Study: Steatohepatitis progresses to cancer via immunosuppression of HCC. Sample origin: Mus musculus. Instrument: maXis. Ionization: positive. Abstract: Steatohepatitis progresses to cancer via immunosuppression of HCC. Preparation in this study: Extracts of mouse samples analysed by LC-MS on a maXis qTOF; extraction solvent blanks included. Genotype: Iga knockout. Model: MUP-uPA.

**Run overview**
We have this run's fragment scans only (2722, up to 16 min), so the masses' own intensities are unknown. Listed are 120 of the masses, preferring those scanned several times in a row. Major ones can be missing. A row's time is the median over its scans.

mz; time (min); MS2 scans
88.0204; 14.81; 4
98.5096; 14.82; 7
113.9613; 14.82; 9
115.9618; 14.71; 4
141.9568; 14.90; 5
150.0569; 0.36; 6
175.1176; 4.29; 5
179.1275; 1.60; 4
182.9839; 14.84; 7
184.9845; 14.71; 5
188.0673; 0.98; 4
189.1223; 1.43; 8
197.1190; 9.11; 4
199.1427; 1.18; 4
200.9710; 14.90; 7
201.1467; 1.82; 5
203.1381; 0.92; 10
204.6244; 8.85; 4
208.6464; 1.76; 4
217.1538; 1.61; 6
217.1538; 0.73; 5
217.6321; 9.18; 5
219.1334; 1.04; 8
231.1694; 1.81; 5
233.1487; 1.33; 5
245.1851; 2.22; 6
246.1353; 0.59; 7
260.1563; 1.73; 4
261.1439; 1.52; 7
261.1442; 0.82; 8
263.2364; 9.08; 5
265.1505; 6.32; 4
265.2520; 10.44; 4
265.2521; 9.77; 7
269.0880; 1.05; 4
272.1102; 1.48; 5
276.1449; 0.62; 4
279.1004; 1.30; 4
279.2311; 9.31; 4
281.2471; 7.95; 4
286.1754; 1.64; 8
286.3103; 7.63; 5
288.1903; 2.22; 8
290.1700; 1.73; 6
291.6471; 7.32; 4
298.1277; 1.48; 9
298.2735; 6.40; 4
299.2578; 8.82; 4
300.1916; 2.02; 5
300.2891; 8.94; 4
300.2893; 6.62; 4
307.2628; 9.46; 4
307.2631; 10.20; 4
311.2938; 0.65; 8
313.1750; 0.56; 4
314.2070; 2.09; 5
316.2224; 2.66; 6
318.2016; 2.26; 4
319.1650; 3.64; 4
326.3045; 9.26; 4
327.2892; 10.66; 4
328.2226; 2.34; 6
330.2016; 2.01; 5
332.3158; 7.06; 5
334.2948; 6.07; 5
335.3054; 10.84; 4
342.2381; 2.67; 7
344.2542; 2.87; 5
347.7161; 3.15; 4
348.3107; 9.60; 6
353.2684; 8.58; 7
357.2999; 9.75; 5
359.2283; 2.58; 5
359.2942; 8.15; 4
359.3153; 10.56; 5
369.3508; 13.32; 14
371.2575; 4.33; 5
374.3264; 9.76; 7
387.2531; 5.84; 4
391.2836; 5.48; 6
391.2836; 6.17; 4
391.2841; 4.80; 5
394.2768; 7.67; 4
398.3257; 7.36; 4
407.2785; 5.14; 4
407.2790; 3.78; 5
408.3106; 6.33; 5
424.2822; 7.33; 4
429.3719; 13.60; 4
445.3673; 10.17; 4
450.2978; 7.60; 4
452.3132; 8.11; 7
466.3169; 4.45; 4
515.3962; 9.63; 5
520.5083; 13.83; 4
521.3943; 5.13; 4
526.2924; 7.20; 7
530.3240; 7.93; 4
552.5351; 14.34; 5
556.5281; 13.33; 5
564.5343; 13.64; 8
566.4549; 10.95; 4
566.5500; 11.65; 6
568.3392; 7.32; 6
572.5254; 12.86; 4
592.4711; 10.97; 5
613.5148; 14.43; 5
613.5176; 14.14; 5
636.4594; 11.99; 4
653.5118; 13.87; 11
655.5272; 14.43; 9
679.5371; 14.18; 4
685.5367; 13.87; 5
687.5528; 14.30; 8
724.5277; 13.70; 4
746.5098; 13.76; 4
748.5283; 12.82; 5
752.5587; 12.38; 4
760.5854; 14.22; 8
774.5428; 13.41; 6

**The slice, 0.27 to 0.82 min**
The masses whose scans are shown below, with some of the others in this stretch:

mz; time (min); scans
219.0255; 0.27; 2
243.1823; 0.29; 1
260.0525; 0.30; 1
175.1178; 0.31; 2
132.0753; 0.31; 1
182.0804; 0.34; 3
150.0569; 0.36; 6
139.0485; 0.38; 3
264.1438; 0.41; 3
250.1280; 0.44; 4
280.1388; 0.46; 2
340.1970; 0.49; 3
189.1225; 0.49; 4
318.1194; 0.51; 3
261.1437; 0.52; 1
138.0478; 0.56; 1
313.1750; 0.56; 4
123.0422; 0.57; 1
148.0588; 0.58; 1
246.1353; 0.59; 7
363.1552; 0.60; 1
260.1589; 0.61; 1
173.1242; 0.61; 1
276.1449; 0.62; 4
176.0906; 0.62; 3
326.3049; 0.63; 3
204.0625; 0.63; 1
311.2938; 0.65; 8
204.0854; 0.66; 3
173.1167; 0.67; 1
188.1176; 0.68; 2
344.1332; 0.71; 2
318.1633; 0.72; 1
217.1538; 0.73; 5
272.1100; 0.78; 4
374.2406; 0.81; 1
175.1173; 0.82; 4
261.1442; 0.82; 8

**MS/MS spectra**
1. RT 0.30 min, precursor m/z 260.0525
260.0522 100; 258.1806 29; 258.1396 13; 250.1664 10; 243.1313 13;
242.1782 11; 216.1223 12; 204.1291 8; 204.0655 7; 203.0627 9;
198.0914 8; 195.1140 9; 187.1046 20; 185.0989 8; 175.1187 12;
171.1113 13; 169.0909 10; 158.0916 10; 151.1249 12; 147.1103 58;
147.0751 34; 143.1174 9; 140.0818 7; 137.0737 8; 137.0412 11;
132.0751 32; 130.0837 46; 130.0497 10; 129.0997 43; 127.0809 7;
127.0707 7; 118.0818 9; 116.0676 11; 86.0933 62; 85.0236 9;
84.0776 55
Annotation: Low-mass fragments fit 130.0497 C5H8NO3+. No confident formula. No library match.

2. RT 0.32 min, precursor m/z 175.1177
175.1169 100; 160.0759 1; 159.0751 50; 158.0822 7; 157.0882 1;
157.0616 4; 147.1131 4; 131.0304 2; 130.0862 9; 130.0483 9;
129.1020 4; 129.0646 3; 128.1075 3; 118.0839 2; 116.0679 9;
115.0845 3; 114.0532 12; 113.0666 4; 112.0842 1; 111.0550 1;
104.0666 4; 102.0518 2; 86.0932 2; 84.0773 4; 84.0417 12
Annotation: Composition C6H15N4O2+; not identified further. This scan alone may not settle the call.

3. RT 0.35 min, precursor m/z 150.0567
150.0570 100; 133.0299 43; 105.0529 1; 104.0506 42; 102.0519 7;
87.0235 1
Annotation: Precursor loses NH3 to 133.0299, CH2O2 to 104.0506. No confident formula. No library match.

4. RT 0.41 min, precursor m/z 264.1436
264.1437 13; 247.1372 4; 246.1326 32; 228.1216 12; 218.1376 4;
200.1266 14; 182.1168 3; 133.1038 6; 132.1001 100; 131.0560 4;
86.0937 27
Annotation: Composition C11H22NO6+; not identified further. This scan alone may not settle the call.

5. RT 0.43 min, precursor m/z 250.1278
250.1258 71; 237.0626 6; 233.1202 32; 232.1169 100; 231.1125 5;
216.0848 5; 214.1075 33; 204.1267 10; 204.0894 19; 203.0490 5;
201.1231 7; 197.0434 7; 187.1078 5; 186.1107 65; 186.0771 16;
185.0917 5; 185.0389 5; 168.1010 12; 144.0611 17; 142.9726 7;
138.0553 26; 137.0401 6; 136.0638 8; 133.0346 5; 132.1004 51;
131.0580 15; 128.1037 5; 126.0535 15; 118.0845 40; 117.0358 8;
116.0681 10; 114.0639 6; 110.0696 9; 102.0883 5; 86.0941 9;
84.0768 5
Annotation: Precursor loses H2O to 232.1169, 2 H2O to 214.1075, CH2O2 + H2O to 186.1107, C5H8O4 to 118.0845. No confident formula. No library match.

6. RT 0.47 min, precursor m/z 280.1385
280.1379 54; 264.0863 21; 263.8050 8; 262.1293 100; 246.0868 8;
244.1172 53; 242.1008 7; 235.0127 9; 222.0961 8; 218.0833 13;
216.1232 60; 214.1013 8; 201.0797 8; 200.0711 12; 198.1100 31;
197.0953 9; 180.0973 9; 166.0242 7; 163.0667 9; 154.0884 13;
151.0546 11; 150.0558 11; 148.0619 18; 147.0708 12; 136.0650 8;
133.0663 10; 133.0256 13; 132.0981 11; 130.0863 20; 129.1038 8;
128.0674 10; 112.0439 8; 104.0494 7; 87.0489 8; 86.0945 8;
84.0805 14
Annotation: Best ion formula, uncertain: C11H22NO7+. This scan alone may not settle the call.

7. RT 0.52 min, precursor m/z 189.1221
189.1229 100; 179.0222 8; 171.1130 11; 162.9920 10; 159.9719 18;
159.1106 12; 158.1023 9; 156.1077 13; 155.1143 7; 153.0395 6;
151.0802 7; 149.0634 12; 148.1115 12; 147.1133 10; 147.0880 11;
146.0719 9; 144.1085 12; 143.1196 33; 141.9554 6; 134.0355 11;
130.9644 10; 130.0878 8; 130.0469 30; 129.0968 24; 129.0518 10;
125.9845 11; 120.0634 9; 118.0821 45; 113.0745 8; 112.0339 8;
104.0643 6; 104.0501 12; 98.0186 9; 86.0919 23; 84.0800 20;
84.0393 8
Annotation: Composition C8H17N2O3+; not identified further. This scan alone may not settle the call. Some main peaks are unassigned, so the spectrum may be mixed.

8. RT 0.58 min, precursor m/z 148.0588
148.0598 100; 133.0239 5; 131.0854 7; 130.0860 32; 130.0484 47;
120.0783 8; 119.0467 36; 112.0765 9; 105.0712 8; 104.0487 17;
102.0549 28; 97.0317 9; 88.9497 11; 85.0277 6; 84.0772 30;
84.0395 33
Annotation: Likely formula C5H9NO4 ([M+H]+, ion C5H10NO4+).

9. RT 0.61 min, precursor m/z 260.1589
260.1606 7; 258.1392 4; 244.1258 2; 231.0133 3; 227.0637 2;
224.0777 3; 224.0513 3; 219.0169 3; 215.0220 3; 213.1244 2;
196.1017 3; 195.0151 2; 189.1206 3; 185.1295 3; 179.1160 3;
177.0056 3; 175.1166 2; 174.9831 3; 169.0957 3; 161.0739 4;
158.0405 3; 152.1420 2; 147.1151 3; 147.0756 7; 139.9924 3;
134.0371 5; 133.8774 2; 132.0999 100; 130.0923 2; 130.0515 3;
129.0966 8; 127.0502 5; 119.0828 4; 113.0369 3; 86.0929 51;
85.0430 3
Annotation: Composition C11H22N3O4+; not identified further. This scan alone may not settle the call. Some main peaks are unassigned, so the spectrum may be mixed.

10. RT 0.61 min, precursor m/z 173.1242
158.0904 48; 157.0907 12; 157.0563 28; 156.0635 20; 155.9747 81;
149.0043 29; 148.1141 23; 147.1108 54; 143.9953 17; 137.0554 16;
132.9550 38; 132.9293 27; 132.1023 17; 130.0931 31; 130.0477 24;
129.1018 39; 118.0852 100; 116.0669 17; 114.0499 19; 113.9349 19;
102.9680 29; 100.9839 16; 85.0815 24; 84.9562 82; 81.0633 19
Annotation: Precursor loses C3H9N to 114.0499. No confident formula. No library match.

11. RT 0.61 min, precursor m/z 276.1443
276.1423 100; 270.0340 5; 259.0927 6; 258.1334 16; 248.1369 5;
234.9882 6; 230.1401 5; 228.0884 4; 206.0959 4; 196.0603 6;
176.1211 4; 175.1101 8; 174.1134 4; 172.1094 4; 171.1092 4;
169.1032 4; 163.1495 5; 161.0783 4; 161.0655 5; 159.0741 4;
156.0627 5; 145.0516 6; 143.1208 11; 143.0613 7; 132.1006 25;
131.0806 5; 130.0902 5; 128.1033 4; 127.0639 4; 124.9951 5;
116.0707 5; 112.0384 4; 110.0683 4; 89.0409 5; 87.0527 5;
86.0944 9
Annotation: Best ion formula, uncertain: C12H22NO6+. This scan alone may not settle the call.

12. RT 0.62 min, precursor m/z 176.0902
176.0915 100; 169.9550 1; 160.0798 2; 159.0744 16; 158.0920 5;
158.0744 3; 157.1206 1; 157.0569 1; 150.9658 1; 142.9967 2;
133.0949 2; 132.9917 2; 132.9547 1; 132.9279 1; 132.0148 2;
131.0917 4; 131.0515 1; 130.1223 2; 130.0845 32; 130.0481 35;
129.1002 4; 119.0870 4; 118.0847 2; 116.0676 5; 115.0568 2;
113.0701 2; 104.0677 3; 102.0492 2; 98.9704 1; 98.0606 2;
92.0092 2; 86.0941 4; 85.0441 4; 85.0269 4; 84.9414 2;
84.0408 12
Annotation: Composition C7H14NO4+; not identified further. This scan alone may not settle the call.

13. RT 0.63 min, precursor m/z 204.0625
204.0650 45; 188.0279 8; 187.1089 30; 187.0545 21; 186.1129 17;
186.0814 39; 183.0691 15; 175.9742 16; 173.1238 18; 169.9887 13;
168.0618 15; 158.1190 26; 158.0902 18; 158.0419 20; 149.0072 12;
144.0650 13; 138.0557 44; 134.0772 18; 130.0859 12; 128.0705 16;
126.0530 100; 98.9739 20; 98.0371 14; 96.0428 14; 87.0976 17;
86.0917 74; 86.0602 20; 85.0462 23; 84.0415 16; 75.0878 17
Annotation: Composition C9H11NNaO3+; not identified further. Another ion of the same compound would help confirm this.

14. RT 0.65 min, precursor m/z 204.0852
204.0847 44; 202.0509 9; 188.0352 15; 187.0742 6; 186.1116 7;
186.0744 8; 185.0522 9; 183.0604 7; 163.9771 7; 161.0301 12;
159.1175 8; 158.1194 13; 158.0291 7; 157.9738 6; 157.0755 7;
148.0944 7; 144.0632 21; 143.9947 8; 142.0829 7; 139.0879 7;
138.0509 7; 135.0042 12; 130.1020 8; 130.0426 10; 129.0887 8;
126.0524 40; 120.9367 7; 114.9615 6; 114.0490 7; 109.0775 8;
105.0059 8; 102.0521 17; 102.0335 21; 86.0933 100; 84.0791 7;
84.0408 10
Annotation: Composition C8H14NO5+; not identified further. This scan alone may not settle the call.

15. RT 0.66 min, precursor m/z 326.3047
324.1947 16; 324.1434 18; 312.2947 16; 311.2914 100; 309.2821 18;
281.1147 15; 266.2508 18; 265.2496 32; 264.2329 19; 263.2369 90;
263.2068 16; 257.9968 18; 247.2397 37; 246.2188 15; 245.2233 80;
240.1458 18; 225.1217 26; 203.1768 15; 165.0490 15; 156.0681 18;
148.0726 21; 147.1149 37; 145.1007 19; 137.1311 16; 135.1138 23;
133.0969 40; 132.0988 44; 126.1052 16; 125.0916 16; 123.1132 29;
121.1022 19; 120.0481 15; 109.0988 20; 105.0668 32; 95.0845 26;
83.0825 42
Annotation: Composition C20H40NO2+; not identified further. Some main peaks are unassigned, so the spectrum may be mixed.

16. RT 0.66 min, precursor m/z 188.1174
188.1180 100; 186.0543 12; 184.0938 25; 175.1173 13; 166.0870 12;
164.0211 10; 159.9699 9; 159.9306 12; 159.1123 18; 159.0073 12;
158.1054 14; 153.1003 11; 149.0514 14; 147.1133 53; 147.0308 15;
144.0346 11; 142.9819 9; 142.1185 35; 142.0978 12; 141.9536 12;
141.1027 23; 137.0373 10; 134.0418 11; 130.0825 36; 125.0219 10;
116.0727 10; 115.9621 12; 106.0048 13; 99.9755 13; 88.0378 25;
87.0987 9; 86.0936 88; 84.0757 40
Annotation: Best ion formula, uncertain: C11H14N3+. May be an in-source fragment. Some main peaks are unassigned, so the spectrum may be mixed.

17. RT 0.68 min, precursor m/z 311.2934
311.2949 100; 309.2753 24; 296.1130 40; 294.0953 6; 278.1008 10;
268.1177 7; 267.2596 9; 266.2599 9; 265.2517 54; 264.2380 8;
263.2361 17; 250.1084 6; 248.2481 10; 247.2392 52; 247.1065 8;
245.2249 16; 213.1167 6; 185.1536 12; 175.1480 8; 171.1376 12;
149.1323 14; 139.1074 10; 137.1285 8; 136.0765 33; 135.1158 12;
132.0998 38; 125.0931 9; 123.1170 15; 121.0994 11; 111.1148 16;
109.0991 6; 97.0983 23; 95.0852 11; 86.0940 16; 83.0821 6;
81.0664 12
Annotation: Likely formula C20H38O2 ([M+H]+, ion C20H39O2+).

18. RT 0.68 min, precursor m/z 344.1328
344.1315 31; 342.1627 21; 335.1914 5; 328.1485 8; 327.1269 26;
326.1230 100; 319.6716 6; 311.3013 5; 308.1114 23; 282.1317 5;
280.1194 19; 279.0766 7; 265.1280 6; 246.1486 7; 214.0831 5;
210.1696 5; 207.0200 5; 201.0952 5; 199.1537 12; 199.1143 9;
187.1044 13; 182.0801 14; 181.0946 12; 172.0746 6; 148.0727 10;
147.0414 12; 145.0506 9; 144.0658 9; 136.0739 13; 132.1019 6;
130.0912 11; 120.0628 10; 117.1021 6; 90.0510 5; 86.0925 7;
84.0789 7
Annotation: Composition C15H22NO8+; not identified further. This scan alone may not settle the call.
Assigned peaks: 132.1019 C6H14NO2+; 144.0658 C6H10NO3+; 172.0746 C11H10NO+; 182.0801 C9H12NO3+; 282.1317 C14H20NO5+ loss of CH2O3; 308.1114 C15H18NO6+ loss of 2 H2O; 326.1230 C15H20NO7+ loss of H2O; 344.1315 C15H22NO8+ precursor

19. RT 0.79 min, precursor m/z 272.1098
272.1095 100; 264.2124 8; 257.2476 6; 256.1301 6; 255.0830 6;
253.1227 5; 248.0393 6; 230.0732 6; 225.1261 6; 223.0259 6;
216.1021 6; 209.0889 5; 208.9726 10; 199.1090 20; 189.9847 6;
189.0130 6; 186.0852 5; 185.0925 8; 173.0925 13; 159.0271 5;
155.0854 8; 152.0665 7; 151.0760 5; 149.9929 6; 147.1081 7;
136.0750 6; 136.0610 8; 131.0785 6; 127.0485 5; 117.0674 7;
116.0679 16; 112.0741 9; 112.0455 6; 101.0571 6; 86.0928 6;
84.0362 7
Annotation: Best ion formula, uncertain: C10H19NNaO6+. Another ion of the same compound would help confirm this.

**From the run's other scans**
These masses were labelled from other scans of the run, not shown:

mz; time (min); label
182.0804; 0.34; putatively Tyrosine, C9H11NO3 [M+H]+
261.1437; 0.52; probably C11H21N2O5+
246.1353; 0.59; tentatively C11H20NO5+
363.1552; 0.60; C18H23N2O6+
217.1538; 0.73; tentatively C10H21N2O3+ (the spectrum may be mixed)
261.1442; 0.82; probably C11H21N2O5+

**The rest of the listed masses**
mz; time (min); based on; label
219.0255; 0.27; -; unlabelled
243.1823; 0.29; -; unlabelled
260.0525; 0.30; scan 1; unlabelled
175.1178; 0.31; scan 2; probably C6H15N4O2+
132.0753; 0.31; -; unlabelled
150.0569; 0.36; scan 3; unlabelled
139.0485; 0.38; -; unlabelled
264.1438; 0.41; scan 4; probably C11H22NO6+
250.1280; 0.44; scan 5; unlabelled
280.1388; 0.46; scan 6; tentatively C11H22NO7+
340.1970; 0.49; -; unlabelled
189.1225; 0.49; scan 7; probably C8H17N2O3+ (the spectrum may be mixed)
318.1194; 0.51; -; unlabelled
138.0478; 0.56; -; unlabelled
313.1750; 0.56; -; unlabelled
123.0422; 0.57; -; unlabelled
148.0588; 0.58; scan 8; probably C5H9NO4 [M+H]+
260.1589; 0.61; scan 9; probably C11H22N3O4+ (the spectrum may be mixed)
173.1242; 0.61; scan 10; unlabelled
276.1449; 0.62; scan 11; tentatively C12H22NO6+
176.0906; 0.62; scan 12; probably C7H14NO4+
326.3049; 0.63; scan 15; probably C20H40NO2+ (the spectrum may be mixed)
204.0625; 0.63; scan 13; probably C9H11NNaO3+
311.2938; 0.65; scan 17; probably C20H38O2 [M+H]+
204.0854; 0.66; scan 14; probably C8H14NO5+
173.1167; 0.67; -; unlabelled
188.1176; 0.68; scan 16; tentatively C11H14N3+ (the spectrum may be mixed)
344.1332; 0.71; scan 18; probably C15H22NO8+
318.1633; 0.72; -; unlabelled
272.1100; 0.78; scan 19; tentatively C10H19NNaO6+
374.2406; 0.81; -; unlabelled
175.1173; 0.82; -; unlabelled